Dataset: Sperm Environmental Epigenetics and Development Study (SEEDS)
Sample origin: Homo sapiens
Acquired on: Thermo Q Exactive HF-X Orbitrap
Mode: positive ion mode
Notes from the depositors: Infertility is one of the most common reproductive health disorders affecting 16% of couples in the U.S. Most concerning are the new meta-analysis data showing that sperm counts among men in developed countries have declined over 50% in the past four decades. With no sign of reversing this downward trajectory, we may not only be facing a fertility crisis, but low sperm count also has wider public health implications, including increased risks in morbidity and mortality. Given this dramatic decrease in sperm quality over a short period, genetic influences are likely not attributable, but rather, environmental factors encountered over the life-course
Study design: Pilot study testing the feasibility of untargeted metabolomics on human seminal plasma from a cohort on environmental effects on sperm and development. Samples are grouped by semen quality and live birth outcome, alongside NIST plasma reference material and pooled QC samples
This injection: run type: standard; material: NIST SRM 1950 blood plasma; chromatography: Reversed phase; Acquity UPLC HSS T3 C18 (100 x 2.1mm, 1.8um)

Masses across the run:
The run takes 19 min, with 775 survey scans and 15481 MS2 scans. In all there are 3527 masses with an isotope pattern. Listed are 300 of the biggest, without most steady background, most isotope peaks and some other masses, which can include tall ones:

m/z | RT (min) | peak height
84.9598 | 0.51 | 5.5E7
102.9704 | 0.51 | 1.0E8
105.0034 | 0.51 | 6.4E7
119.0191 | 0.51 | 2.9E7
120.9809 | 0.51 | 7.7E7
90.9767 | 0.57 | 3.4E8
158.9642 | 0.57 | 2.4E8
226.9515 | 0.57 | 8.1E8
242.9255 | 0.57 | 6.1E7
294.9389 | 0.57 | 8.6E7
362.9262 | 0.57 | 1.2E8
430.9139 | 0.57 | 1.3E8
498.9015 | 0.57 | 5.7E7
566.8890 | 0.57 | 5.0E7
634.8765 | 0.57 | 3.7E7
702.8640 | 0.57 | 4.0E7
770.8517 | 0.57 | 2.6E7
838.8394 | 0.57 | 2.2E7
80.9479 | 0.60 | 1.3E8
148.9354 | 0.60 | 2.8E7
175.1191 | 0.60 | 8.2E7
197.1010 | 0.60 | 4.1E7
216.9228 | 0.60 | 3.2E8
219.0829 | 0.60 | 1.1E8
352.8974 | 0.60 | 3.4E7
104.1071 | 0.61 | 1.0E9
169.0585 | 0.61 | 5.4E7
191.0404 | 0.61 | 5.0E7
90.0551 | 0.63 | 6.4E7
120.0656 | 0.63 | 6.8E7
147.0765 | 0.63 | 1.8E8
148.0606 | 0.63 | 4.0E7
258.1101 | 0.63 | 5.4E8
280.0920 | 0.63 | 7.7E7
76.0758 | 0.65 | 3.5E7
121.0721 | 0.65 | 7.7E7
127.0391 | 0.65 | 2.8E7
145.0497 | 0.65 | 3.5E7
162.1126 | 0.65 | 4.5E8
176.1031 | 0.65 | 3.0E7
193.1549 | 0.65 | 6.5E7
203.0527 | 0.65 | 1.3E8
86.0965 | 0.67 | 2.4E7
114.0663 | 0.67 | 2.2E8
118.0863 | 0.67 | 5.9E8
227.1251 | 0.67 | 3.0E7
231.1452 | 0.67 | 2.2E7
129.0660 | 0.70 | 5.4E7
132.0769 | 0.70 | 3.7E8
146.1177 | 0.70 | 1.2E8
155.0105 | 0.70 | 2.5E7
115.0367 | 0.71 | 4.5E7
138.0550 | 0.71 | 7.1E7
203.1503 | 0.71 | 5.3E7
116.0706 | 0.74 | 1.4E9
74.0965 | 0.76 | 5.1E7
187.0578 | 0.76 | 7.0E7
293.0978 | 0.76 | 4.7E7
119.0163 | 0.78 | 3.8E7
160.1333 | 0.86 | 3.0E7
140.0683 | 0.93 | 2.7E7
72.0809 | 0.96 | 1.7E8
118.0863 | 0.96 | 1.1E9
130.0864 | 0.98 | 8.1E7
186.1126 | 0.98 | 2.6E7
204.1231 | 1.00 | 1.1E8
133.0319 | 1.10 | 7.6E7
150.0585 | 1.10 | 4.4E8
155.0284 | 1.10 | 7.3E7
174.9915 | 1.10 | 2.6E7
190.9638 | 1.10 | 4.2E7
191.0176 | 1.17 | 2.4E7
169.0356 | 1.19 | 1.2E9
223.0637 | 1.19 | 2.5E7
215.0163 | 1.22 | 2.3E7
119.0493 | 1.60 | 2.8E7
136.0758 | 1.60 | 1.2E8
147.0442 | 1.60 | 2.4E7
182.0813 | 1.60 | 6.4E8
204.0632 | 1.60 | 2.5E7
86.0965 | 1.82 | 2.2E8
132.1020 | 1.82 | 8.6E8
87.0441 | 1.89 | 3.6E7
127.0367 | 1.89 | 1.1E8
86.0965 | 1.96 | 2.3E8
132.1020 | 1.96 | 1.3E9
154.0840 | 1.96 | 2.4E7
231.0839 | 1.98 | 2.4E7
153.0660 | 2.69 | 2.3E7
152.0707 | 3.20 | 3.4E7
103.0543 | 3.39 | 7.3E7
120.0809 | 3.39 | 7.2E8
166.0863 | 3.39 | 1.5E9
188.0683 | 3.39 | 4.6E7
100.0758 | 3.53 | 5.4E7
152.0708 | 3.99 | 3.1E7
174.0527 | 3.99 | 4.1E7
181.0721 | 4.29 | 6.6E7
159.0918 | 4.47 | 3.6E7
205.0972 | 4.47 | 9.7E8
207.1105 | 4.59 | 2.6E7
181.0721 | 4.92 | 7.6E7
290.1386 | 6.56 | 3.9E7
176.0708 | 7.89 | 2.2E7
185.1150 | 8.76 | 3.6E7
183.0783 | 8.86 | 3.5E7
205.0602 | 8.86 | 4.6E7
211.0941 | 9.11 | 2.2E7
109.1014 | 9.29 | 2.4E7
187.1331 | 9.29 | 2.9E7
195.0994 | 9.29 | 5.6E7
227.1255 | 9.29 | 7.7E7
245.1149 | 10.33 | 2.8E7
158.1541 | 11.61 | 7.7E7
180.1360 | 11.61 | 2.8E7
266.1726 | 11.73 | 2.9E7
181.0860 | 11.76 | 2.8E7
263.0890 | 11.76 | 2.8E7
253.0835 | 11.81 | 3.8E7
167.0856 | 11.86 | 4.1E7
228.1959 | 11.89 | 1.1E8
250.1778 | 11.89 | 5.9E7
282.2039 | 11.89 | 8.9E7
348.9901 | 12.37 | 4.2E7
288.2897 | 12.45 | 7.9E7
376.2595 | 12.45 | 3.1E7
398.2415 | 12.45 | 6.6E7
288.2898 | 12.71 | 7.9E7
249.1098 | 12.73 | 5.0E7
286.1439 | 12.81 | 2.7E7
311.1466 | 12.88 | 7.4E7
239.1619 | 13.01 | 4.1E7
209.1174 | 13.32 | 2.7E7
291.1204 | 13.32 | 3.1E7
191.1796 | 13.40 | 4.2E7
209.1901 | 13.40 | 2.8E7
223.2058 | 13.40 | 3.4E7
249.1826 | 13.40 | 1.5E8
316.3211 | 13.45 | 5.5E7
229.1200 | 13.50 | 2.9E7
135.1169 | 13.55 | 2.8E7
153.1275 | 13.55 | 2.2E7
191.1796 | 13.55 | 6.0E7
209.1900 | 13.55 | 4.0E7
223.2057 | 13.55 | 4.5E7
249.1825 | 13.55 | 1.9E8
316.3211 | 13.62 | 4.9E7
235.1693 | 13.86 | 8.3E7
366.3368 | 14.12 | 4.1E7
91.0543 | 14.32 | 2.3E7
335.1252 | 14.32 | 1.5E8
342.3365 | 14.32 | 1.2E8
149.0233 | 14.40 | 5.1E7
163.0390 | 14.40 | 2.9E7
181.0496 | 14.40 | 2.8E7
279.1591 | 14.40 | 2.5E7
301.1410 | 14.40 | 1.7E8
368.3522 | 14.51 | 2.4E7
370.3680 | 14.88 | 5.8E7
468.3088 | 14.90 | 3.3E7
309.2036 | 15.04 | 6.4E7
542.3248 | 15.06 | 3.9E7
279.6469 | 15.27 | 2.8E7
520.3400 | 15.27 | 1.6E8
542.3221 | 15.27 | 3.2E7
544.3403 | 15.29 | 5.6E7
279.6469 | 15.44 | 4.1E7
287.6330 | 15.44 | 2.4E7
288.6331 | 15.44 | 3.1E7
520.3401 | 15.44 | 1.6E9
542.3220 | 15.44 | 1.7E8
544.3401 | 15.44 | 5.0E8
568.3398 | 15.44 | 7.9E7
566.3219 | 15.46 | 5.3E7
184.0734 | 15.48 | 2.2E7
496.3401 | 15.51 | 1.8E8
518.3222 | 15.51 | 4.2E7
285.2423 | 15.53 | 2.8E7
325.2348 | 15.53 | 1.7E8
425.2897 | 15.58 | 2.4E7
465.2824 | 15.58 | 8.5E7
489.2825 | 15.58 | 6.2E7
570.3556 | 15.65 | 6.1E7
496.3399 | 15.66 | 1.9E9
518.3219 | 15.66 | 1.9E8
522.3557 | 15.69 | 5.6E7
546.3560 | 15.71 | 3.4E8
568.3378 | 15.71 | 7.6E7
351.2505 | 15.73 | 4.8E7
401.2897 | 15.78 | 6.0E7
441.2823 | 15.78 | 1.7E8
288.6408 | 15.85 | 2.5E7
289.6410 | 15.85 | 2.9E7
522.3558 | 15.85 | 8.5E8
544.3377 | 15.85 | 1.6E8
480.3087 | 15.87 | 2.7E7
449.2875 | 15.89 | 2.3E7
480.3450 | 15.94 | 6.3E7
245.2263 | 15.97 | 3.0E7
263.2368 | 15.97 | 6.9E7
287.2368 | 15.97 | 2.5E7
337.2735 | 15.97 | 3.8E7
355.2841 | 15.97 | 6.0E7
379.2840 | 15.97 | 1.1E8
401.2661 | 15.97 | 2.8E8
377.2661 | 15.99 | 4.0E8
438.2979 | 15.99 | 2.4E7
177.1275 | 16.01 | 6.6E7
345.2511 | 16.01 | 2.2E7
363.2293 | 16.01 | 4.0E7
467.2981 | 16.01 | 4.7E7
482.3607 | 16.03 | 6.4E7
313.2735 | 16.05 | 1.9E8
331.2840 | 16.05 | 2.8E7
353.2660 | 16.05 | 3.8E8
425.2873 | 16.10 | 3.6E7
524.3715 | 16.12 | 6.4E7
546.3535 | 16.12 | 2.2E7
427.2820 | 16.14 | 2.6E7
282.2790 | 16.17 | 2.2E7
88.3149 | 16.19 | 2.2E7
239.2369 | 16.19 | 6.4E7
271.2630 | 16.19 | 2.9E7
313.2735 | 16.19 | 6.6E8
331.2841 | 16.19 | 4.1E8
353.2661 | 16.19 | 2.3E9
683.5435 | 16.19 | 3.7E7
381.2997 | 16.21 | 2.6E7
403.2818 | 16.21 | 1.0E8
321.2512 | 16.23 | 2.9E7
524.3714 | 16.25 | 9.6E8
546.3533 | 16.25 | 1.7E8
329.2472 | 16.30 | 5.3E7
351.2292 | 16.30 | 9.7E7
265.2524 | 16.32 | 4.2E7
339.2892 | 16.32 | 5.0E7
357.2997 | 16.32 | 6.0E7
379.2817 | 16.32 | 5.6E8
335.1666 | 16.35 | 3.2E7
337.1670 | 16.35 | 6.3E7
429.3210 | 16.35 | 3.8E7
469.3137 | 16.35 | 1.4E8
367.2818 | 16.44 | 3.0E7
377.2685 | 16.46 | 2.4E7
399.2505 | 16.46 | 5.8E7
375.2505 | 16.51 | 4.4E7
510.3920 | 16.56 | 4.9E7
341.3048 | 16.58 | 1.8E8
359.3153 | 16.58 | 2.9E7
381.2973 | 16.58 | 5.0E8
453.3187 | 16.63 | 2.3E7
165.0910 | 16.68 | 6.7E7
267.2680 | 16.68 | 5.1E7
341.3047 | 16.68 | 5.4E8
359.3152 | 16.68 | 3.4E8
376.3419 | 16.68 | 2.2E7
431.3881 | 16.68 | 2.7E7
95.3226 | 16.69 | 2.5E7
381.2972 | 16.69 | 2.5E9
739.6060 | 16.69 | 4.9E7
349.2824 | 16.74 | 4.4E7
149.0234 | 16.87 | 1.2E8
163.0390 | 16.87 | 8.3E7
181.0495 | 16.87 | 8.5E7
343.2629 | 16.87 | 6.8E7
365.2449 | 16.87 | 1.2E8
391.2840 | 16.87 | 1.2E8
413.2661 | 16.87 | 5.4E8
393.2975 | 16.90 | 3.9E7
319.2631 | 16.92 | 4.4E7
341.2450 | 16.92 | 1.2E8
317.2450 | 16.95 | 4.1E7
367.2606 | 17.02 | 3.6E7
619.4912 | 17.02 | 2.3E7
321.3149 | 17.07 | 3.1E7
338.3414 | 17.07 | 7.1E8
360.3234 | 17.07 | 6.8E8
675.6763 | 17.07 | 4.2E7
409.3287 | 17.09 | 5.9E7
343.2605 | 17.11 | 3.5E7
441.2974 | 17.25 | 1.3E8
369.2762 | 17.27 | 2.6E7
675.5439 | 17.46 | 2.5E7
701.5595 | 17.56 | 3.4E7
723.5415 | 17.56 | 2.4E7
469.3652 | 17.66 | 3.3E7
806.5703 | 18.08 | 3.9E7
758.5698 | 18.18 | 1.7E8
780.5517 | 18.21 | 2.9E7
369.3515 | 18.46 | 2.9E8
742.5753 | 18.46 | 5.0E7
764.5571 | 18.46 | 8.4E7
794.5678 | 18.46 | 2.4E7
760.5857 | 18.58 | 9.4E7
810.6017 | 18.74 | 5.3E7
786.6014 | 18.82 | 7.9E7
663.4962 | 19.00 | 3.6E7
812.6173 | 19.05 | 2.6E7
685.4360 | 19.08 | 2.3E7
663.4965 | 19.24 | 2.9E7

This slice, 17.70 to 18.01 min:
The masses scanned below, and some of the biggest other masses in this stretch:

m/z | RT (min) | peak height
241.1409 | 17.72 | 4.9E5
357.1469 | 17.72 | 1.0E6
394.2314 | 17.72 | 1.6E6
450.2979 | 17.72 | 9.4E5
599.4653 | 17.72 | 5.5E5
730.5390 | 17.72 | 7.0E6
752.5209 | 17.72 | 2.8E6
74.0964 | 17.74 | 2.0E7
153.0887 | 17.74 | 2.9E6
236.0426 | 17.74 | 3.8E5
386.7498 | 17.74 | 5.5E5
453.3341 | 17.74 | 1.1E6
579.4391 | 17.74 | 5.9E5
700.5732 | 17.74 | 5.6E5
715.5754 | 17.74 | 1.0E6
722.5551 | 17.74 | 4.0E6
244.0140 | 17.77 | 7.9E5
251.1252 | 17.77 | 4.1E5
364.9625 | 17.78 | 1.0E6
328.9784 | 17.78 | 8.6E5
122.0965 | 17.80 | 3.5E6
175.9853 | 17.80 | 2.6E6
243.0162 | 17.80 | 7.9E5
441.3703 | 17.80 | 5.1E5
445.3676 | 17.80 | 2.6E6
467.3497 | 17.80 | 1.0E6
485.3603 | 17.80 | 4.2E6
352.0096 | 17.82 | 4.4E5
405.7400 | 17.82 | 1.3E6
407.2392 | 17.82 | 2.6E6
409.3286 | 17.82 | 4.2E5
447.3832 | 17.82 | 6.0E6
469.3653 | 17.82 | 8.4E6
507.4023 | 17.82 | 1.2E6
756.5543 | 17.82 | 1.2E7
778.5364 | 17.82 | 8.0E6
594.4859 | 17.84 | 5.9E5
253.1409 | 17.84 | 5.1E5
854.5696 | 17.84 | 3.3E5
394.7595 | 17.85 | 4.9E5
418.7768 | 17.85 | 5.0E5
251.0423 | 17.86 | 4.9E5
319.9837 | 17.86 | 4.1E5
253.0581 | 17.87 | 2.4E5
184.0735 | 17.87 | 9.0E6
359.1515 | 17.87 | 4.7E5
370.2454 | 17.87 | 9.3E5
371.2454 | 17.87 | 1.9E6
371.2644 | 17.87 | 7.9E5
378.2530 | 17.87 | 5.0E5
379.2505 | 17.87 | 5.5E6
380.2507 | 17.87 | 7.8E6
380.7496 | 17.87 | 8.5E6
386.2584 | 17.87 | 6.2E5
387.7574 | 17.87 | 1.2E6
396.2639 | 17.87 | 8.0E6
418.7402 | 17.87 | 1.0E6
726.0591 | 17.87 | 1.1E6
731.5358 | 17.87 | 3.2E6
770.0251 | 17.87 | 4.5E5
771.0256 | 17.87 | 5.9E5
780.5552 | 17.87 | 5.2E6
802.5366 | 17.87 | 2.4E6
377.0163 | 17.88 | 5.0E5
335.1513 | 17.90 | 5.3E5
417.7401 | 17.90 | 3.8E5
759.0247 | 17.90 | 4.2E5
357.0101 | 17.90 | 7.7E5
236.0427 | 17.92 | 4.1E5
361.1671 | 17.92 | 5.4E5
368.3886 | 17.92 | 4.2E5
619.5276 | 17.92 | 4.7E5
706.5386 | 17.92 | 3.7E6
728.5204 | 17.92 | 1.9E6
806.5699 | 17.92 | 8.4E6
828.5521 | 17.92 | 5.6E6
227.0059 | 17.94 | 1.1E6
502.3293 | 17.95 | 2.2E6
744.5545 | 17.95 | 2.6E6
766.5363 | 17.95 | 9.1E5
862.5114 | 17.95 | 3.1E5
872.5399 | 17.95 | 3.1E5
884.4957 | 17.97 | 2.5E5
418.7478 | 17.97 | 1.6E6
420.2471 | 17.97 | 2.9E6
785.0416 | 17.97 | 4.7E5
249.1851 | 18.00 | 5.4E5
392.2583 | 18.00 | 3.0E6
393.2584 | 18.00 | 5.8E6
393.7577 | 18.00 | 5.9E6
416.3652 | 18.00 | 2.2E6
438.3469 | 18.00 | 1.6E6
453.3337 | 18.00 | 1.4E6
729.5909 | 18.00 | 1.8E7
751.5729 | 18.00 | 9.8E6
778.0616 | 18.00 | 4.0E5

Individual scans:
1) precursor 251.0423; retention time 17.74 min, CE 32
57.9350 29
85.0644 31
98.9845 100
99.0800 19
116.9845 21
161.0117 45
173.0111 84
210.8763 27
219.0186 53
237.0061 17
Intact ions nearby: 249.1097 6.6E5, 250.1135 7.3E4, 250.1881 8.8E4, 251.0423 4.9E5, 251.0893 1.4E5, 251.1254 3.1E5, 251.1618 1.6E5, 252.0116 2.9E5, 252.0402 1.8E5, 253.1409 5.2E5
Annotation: Fragments with one fitting formula: 85.0644 C5H9O+. No confident formula. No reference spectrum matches. The spectrum may be mixed.

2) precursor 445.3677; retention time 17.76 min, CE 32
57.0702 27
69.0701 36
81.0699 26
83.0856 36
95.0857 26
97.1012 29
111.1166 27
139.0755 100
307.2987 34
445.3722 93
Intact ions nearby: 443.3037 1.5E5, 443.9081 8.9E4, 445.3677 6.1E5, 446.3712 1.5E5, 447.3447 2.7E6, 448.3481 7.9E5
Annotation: Formula candidates: C29H49O3+, score 0.85. Under C29H49O3+: fragment formulas: 139.0755 C8H11O2+, 111.1166 C8H15+, 97.1012 C7H13+, 95.0857 C7H11+, 83.0856 C6H11+, 81.0699 C6H9+, 69.0701 C5H9+, 57.0702 C4H9+. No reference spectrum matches. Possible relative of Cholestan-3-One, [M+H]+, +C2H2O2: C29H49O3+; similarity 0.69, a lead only.

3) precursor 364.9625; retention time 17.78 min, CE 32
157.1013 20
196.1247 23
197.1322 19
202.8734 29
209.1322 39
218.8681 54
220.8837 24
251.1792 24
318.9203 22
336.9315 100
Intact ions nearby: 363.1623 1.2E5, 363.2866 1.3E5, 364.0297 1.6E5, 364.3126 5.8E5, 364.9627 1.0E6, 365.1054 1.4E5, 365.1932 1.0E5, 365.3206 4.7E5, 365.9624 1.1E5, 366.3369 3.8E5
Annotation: Likely inorganic or metal-containing ion. A better scan would help confirm this. Estimated probability 0.78. The spectrum may be mixed.

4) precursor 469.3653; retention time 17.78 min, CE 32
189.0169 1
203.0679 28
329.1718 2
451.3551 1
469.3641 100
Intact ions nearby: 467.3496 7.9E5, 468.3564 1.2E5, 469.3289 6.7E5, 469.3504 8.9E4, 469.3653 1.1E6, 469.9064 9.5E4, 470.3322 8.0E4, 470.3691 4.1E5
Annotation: Ion C29H50NaO3+, likely [M+Na]+ of C29H50O3; structure open. Another ion of the same compound would help confirm this. Estimated probability 0.81.
Peak assignments:
203.0679 C10H12NaO3+
469.3641 precursor

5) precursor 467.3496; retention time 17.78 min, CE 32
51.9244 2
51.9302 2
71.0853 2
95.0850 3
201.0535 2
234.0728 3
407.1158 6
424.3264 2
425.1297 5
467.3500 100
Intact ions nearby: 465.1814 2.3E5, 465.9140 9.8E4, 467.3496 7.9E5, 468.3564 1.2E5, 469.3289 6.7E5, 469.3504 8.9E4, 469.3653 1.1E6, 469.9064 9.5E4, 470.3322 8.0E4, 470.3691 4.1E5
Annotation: Composition C29H48NaO3+; not identified further. Another ion of the same compound would help confirm this.

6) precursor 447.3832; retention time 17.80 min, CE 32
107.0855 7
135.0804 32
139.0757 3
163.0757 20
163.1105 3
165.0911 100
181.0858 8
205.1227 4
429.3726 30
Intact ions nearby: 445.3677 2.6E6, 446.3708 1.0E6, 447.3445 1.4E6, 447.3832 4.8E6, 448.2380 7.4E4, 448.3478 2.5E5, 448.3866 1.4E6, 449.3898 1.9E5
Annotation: Appears at about the same time as scan 4, and together they fit one molecule, C29H50O3, as [M+Na]+ there and [M+H]+ here. Tentatively Tocopherylquinone, CC1=C(C)C(=O)C(CCC(C)(O)CCCC(C)CCCC(C)CCCC(C)C)=C(C)C1=O or a related isomer (C29H50O3, [M+H]+). Estimated probability 0.51.
Peak assignments:
107.0855 C8H11+
135.0804 C9H11O+
163.0757 C10H11O2+
165.0911 C10H13O2+
181.0858 C10H13O3+
429.3726 C29H49O2+ (H2O lost)

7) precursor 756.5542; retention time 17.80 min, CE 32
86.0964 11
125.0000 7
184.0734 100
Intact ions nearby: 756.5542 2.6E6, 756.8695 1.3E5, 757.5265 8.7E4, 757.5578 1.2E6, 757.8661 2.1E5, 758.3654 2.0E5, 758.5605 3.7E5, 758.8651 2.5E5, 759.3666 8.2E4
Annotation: Fragments are those of a phosphatidylcholine. Mass fits PC 34:3, C42H78NO8P, as [M+H]+.
Peak assignments:
86.0964 C5H12N+
125.0000 C2H6O4P+
184.0734 C5H15NO4P+

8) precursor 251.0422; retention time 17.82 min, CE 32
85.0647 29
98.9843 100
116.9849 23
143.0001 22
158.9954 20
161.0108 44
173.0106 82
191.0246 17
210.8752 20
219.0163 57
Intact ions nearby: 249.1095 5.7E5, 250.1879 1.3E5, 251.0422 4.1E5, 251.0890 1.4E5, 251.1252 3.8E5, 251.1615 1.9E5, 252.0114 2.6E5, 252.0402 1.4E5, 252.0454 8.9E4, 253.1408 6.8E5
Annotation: Mass differences fit CH4O to 219.0163. Fragments with one fitting formula: 85.0647 C5H9O+. No confident formula. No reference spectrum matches. The spectrum may be mixed.

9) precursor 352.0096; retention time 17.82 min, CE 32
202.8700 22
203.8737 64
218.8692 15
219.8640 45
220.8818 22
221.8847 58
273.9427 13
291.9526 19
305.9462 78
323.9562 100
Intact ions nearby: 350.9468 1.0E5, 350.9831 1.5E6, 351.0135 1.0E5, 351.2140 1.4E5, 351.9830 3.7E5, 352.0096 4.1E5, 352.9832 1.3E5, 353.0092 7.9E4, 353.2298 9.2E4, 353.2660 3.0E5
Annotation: Likely inorganic or metal-containing ion. Estimated probability 0.80.

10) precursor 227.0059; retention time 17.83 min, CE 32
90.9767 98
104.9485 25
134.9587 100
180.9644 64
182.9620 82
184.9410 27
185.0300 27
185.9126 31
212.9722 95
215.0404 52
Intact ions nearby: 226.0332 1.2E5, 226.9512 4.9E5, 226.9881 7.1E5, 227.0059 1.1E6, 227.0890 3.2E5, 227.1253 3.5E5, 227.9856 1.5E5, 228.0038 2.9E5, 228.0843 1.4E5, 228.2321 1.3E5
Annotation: Likely inorganic or metal-containing ion. Estimated probability 0.80. The spectrum may be mixed.

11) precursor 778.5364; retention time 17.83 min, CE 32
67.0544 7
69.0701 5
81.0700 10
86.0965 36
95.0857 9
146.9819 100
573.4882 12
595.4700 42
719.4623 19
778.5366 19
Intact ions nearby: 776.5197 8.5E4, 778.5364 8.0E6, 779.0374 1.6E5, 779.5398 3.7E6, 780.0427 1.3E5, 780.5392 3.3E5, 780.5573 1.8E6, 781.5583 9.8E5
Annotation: Appears at about the same time as scan 7, and the two masses fit one molecule, C42H78NO8P, as [M+H]+ there and [M+Na]+ here. The ion is then C42H78NNaO8P+.
Peak assignments:
67.0544 C5H7+
69.0701 C5H9+
81.0700 C6H9+
86.0965 C5H12N+
95.0857 C7H11+
146.9819 C2H5NaO4P+
573.4882 C37H65O4+
719.4623 C39H69NaO8P+ (C3H9N lost)
778.5366 precursor

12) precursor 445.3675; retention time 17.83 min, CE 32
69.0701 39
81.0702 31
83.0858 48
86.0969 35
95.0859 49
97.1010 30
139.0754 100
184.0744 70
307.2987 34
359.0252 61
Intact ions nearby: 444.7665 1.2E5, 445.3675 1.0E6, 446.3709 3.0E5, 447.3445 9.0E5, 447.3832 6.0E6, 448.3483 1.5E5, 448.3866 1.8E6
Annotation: Fragments with one fitting formula: 97.1010 C7H13+, 95.0859 C7H11+, 86.0969 C5H12N+, 83.0858 C6H11+, 81.0702 C6H9+, 69.0701 C5H9+. No confident formula. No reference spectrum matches.

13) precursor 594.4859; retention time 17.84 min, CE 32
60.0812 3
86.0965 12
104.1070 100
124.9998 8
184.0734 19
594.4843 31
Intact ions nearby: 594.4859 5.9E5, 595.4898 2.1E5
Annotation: Composition C32H69NO6P+; not identified further. Estimated probability 1.00. Class: Glycerophospholipids.
Peak assignments:
86.0965 C5H12N+
104.1070 C5H14NO+
124.9998 C2H6O4P+
184.0734 C5H15NO4P+
594.4843 precursor

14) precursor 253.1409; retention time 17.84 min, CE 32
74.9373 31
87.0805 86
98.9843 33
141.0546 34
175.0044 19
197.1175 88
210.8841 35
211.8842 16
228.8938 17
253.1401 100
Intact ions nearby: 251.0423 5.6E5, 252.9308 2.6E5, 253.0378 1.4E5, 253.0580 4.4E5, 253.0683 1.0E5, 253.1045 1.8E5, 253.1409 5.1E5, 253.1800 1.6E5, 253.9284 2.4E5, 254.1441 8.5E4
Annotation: Tentative composition C12H22NaO4+. This spectrum alone may not be enough to confirm it. Estimated probability 0.67. The spectrum may be mixed.
Peak assignments:
87.0805 C5H11O+ (C7H11NaO3 lost)
141.0546 C7H9O3+
197.1175 C11H17O3+
253.1401 precursor

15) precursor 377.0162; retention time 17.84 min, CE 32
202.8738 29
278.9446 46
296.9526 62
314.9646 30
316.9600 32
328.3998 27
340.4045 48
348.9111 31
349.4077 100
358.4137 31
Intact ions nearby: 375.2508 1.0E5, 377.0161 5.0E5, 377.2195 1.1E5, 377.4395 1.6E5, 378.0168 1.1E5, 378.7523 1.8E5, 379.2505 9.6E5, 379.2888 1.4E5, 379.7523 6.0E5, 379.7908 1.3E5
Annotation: Likely inorganic or metal-containing ion. A better scan would help confirm this. Estimated probability 0.78.

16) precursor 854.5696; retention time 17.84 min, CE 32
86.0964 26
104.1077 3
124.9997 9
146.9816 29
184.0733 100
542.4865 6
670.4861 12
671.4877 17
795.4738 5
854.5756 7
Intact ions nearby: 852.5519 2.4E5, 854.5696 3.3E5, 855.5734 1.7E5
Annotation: [M+H]+ of PC 42:10, C50H80NO8P. Estimated probability 0.94.
Peak assignments:
86.0964 C5H12N+
124.9997 C2H6O4P+
184.0733 C5H15NO4P+
670.4861 C44H64NO4+
854.5756 precursor

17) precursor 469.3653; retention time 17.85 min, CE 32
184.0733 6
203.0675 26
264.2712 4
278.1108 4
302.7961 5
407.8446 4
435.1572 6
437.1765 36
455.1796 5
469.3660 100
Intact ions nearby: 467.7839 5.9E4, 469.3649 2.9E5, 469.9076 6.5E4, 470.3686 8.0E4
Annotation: Comes out with scan 6, and the two masses fit one molecule, C29H50O3, as [M+H]+ there and [M+Na]+ here. That would make the ion C29H50NaO3+.

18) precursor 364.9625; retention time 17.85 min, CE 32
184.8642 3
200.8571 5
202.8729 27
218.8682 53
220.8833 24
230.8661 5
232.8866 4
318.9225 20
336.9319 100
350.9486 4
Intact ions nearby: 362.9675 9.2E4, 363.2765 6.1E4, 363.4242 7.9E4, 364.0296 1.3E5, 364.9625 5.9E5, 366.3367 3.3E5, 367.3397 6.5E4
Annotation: Likely inorganic or metal-containing ion. Estimated probability 0.80.

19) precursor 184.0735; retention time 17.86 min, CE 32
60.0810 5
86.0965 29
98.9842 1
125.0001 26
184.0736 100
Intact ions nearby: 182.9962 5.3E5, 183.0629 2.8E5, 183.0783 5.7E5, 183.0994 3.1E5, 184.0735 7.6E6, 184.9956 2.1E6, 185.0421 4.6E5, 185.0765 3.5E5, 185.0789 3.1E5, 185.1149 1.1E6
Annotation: Composition C5H15NO4P+; not identified further. May be an in-source fragment. Estimated probability 1.00.
Peak assignments:
60.0810 C3H10N+ (C2H5O4P lost)
86.0965 C5H12N+ (H3PO4 lost)
98.9842 H4O4P+ (C5H11N lost)
125.0001 C2H6O4P+ (C3H9N lost)
184.0736 precursor

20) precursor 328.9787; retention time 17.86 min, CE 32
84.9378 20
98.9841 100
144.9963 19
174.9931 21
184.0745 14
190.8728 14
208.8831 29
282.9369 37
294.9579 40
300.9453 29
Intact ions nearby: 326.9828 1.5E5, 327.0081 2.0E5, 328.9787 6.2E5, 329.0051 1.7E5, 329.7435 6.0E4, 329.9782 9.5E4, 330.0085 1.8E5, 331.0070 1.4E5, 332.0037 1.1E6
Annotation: Likely inorganic or metal-containing ion. Estimated probability 0.80.

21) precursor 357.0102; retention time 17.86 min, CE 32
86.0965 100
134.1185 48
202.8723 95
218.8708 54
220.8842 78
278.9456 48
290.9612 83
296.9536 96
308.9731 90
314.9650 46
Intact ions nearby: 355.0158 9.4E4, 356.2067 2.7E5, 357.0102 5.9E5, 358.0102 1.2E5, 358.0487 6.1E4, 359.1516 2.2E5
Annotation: Likely inorganic or metal-containing ion. Estimated probability 0.80.

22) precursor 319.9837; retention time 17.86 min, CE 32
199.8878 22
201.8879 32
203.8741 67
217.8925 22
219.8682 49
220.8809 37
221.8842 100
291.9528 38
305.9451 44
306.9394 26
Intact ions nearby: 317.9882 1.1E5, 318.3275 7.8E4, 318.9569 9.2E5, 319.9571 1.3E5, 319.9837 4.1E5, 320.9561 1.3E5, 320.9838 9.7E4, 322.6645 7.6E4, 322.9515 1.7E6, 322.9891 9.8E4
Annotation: Likely inorganic or metal-containing ion. Estimated probability 0.80.

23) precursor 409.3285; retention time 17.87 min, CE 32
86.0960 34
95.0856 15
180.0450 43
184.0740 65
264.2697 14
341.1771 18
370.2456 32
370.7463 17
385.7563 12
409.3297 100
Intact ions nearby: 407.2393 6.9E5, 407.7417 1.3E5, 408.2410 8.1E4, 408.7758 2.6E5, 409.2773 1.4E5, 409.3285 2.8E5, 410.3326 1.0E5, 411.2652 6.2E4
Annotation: Fragments with one fitting formula: 95.0856 C7H11+, 86.0960 C5H12N+. No confident formula. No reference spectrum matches. The spectrum may be mixed.

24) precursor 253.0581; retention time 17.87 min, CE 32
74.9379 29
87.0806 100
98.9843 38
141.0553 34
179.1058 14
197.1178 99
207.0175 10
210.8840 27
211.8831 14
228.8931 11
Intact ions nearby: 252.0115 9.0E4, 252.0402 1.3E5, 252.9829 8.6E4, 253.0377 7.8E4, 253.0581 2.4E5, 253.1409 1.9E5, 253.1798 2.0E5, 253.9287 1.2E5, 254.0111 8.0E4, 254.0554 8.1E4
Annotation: Fragments with one fitting formula: 141.0553 C7H9O3+, 87.0806 C5H11O+. No confident formula. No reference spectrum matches. The spectrum may be mixed.

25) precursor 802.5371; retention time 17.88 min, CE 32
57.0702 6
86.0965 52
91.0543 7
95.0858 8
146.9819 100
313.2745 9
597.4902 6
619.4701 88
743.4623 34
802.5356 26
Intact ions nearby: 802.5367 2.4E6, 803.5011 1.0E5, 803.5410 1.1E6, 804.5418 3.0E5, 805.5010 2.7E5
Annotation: Composition C44H78NNaO8P+; not identified further. Estimated probability 0.97.
Peak assignments:
57.0702 C4H9+
86.0965 C5H12N+
91.0543 C7H7+
95.0858 C7H11+
146.9819 C2H5NaO4P+
313.2745 C19H37O3+
597.4902 C39H65O4+
743.4623 C41H69NaO8P+ (C3H9N lost)
802.5356 precursor

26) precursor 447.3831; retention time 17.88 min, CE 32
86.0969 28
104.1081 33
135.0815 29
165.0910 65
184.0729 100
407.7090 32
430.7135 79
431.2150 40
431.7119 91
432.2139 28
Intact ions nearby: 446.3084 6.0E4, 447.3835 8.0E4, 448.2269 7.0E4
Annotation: Comes out with scan 4, and the two masses fit one molecule, C29H50O3, as [M+Na]+ there and [M+H]+ here. From this scan alone: Fragments with one fitting formula: 86.0969 C5H12N+. No confident formula. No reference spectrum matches.

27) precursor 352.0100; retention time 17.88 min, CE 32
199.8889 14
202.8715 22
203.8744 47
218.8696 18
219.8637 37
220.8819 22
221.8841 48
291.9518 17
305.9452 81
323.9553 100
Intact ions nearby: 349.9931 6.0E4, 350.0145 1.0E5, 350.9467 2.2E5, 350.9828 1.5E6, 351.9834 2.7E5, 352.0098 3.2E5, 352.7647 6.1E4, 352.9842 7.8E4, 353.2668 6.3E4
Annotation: Likely inorganic or metal-containing ion. Estimated probability 0.80.

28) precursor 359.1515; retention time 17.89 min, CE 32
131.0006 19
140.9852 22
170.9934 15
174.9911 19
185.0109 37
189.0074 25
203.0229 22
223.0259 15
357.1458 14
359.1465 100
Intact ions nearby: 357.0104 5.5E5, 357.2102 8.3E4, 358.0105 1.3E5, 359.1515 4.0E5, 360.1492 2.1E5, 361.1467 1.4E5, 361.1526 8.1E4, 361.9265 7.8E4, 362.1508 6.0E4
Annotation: Likely metal adduct ion. Estimated probability 0.81.

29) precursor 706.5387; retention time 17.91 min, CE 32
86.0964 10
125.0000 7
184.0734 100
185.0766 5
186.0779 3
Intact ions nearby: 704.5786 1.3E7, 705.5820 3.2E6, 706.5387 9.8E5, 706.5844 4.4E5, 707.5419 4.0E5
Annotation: Level 3: PC 30:0 | C38H76NO8P | [M+H]+.
Peak assignments:
86.0964 C5H12N+
125.0000 C2H6O4P+
184.0734 C5H15NO4P+

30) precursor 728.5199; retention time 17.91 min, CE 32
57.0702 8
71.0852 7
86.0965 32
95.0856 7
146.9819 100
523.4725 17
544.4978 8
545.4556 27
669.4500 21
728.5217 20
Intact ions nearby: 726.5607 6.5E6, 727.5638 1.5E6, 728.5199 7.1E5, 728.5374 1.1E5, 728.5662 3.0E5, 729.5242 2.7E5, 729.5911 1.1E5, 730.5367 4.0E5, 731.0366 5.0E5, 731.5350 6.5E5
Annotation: Elutes with scan 29, and the two masses fit one molecule, C38H76NO8P, as [M+H]+ there and [M+Na]+ here. That would make the ion C38H76NNaO8P+.
Peak assignments:
57.0702 C4H9+
71.0852 C5H11+
86.0965 C5H12N+
95.0856 C7H11+
146.9819 C2H5NaO4P+
523.4725 C33H63O4+
728.5217 precursor

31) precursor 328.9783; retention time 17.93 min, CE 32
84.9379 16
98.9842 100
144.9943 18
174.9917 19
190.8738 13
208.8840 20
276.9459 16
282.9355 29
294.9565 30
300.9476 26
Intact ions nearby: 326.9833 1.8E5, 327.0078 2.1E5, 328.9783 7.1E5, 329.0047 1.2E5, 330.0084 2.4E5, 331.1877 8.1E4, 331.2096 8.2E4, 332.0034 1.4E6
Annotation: Likely inorganic or metal-containing ion. Estimated probability 0.80.

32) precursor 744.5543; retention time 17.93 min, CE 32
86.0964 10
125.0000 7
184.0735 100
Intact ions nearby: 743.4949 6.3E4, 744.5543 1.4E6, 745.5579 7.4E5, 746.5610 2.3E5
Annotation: Ion C41H79NO8P+, likely [M+H]+ of C41H78NO8P; structure open. Estimated probability 0.97.
Peak assignments:
86.0964 C5H12N+
125.0000 C2H6O4P+
184.0735 C5H15NO4P+

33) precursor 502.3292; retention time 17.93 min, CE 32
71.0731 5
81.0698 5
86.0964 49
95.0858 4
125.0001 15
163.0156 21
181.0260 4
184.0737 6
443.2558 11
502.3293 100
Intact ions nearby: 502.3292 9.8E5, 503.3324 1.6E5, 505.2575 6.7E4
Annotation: Ion C26H49NO6P+, likely [M+H]+ of C26H48NO6P; structure open. Estimated probability 0.73.
Peak assignments:
81.0698 C6H9+
86.0964 C5H12N+
95.0858 C7H11+
125.0001 C2H6O4P+
163.0156 C5H8O4P+
181.0260 C5H10O5P+
184.0737 C5H15NO4P+
443.2558 C23H40O6P+ (C3H9N lost)
502.3293 precursor

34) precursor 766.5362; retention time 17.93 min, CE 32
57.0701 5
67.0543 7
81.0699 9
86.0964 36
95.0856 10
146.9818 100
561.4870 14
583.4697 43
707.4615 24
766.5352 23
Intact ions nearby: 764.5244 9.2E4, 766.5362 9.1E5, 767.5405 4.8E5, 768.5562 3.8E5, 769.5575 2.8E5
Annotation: Comes out with scan 32, and the two masses fit one molecule, C41H78NO8P, as [M+H]+ there and [M+Na]+ here. So this ion is probably C41H78NNaO8P+.
Peak assignments:
57.0701 C4H9+
67.0543 C5H7+
81.0699 C6H9+
86.0964 C5H12N+
95.0856 C7H11+
146.9818 C2H5NaO4P+
707.4615 C38H69NaO8P+ (C3H9N lost)
766.5352 precursor

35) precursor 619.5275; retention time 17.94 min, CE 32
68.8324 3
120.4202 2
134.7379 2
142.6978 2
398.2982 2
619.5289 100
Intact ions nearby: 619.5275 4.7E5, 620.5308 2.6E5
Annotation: Composition C37H72NaO5+; not identified further. A better scan would help confirm this.

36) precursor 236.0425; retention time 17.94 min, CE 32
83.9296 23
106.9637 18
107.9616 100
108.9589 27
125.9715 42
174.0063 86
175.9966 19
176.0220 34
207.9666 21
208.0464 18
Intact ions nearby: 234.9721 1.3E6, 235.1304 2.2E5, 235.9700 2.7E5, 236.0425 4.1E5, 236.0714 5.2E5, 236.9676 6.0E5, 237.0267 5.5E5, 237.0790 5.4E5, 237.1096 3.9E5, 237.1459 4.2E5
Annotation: Likely inorganic or metal-containing ion. Estimated probability 0.80. The spectrum may be mixed.

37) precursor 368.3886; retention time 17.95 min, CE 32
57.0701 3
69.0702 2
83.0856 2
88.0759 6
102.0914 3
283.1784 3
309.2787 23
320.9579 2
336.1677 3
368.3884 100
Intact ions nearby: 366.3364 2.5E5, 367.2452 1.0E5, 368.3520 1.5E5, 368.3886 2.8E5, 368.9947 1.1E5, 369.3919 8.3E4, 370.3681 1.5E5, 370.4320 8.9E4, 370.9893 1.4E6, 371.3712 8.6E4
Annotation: Composition C24H50NO+; not identified further. A better scan would help confirm this.

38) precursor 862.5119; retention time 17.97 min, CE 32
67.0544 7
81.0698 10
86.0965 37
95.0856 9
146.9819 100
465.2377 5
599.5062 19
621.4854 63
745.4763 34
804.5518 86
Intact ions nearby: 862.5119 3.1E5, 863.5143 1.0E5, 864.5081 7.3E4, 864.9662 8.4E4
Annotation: Fragments with one fitting formula: 95.0856 C7H11+, 86.0965 C5H12N+, 81.0698 C6H9+, 67.0544 C5H7+. No confident formula. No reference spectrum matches.

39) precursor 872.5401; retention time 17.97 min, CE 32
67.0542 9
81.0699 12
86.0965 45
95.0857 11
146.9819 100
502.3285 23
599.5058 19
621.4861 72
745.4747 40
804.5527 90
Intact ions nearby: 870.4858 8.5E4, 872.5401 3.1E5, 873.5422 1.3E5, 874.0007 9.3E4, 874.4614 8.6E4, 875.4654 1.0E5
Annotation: Fragments with one fitting formula: 95.0857 C7H11+, 86.0965 C5H12N+, 81.0699 C6H9+, 67.0542 C5H7+. No confident formula. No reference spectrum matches.

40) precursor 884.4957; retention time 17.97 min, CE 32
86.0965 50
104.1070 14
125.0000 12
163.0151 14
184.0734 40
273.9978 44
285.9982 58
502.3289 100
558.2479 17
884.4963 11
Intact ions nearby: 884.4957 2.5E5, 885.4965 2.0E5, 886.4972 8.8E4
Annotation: Fragments with one fitting formula: 104.1070 C5H14NO+, 86.0965 C5H12N+. No confident formula. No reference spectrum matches.

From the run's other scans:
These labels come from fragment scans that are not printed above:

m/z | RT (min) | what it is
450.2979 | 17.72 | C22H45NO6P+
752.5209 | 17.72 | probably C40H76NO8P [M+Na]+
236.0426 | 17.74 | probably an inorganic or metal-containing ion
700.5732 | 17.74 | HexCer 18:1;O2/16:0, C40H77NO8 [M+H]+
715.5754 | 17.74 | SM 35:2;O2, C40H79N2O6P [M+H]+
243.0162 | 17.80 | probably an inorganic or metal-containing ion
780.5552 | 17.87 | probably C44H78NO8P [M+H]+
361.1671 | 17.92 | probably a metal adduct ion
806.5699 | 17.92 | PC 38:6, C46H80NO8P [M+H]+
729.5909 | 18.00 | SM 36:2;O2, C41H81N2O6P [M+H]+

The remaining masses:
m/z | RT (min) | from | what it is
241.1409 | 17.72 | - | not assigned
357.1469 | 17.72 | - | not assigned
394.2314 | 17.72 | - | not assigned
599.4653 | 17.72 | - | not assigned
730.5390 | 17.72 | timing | probably [M+H]+ of the molecule that gives 752.5209 (C40H76NO8P)
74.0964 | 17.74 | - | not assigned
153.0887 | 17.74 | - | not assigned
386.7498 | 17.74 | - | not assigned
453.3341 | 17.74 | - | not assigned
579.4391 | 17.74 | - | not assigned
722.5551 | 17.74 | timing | probably [M+Na]+ of the molecule that gives 700.5732 (HexCer 18:1;O2/16:0)
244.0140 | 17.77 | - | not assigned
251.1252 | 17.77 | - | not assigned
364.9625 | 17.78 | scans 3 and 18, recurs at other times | probably an inorganic or metal-containing ion (perhaps background, or a peak's tail)
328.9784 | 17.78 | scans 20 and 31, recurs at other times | probably an inorganic or metal-containing ion (perhaps background, or a peak's tail)
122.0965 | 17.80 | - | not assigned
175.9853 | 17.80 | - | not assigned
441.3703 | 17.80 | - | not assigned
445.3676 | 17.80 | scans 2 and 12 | not assigned
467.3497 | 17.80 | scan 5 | probably C29H48NaO3+
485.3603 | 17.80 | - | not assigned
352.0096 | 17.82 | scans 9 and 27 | probably an inorganic or metal-containing ion
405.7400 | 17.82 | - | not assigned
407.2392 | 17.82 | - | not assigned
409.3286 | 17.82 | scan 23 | not assigned
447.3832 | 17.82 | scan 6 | tentatively Tocopherylquinone or an isomer, C29H50O3 [M+H]+
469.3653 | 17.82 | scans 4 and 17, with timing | probably [M+Na]+ of the molecule that gives 447.3832 (tentatively Tocopherylquinone or an isomer)
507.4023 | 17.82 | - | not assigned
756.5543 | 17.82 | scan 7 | PC 34:3, C42H78NO8P [M+H]+
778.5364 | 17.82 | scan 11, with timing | probably [M+Na]+ of the molecule that gives 756.5543 (PC 34:3)
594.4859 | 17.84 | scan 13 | C32H69NO6P+
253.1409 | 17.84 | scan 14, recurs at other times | tentatively C12H22NaO4+ (the spectrum may be mixed) (perhaps background, or a peak's tail)
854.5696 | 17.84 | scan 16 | PC 42:10, C50H80NO8P [M+H]+
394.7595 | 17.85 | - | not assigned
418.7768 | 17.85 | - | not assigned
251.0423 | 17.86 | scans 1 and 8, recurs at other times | not assigned (perhaps background, or a peak's tail)
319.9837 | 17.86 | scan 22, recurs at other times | probably an inorganic or metal-containing ion (perhaps background, or a peak's tail)
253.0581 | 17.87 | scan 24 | not assigned
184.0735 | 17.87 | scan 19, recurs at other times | C5H15NO4P+ (perhaps background, or a peak's tail)
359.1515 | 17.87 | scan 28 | probably a metal adduct ion
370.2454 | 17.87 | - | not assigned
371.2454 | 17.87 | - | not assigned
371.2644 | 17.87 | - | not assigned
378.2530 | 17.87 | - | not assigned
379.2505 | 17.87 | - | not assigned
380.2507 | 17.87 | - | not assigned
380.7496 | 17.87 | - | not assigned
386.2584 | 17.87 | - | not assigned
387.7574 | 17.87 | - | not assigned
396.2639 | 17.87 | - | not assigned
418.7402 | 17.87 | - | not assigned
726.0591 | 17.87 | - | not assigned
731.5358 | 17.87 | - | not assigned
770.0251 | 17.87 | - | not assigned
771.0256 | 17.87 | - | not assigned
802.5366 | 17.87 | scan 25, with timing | probably [M+Na]+ of the molecule that gives 780.5552 (C44H78NO8P)
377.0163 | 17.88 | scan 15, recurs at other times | probably an inorganic or metal-containing ion (perhaps background, or a peak's tail)
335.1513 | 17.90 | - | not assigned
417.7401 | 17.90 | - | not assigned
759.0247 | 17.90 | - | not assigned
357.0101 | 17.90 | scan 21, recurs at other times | probably an inorganic or metal-containing ion (perhaps background, or a peak's tail)
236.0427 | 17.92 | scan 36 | probably an inorganic or metal-containing ion
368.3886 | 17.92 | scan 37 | probably C24H50NO+
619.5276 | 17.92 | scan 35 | probably C37H72NaO5+
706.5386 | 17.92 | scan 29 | PC 30:0, C38H76NO8P [M+H]+
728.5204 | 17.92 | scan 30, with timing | probably [M+Na]+ of the molecule that gives 706.5386 (PC 30:0)
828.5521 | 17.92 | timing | probably [M+Na]+ of the molecule that gives 806.5699 (PC 38:6)
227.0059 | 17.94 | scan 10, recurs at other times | probably an inorganic or metal-containing ion (perhaps background, or a peak's tail)
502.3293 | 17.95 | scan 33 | probably C26H48NO6P [M+H]+
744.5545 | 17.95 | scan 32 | probably C41H78NO8P [M+H]+
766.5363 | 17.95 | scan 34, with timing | probably [M+Na]+ of the molecule that gives 744.5545 (C41H78NO8P)
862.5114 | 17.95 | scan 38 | not assigned
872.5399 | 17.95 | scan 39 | not assigned
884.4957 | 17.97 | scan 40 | not assigned
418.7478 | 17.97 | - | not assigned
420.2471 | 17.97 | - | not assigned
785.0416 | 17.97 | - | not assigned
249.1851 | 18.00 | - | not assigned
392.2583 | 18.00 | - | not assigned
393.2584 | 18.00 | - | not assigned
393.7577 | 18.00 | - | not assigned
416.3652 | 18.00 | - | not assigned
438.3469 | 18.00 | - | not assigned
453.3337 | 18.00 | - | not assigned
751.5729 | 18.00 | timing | probably [M+Na]+ of the molecule that gives 729.5909 (SM 36:2;O2)
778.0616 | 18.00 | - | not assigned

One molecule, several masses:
- At 17.72 min, 2 masses probably come from one molecule, C40H76NO8P: 752.5209 [M+Na]+ and 730.5390 [M+H]+.
- At 17.74 min, 2 masses probably come from one molecule, HexCer 18:1;O2/16:0 (C40H77NO8): 700.5732 [M+H]+ and 722.5551 [M+Na]+.
- At 17.82 min, 2 masses probably come from one molecule, PC 34:3 (C42H78NO8P): 756.5543 [M+H]+ and 778.5364 [M+Na]+.
- At 17.82 min, 2 masses probably come from one molecule, tentatively Tocopherylquinone or an isomer (C29H50O3): 447.3832 [M+H]+ and 469.3653 [M+Na]+.
- At 17.87 min, 2 masses probably come from one molecule, C44H78NO8P: 780.5552 [M+H]+ and 802.5366 [M+Na]+.
- At 17.92 min, 2 masses probably come from one molecule, PC 30:0 (C38H76NO8P): 706.5386 [M+H]+ and 728.5204 [M+Na]+.
- At 17.92 min, 2 masses probably come from one molecule, PC 38:6 (C46H80NO8P): 806.5699 [M+H]+ and 828.5521 [M+Na]+.
- At 17.95 min, 2 masses probably come from one molecule, C41H78NO8P: 744.5545 [M+H]+ and 766.5363 [M+Na]+.
- At 18.00 min, 2 masses probably come from one molecule, SM 36:2;O2 (C41H81N2O6P): 729.5909 [M+H]+ and 751.5729 [M+Na]+.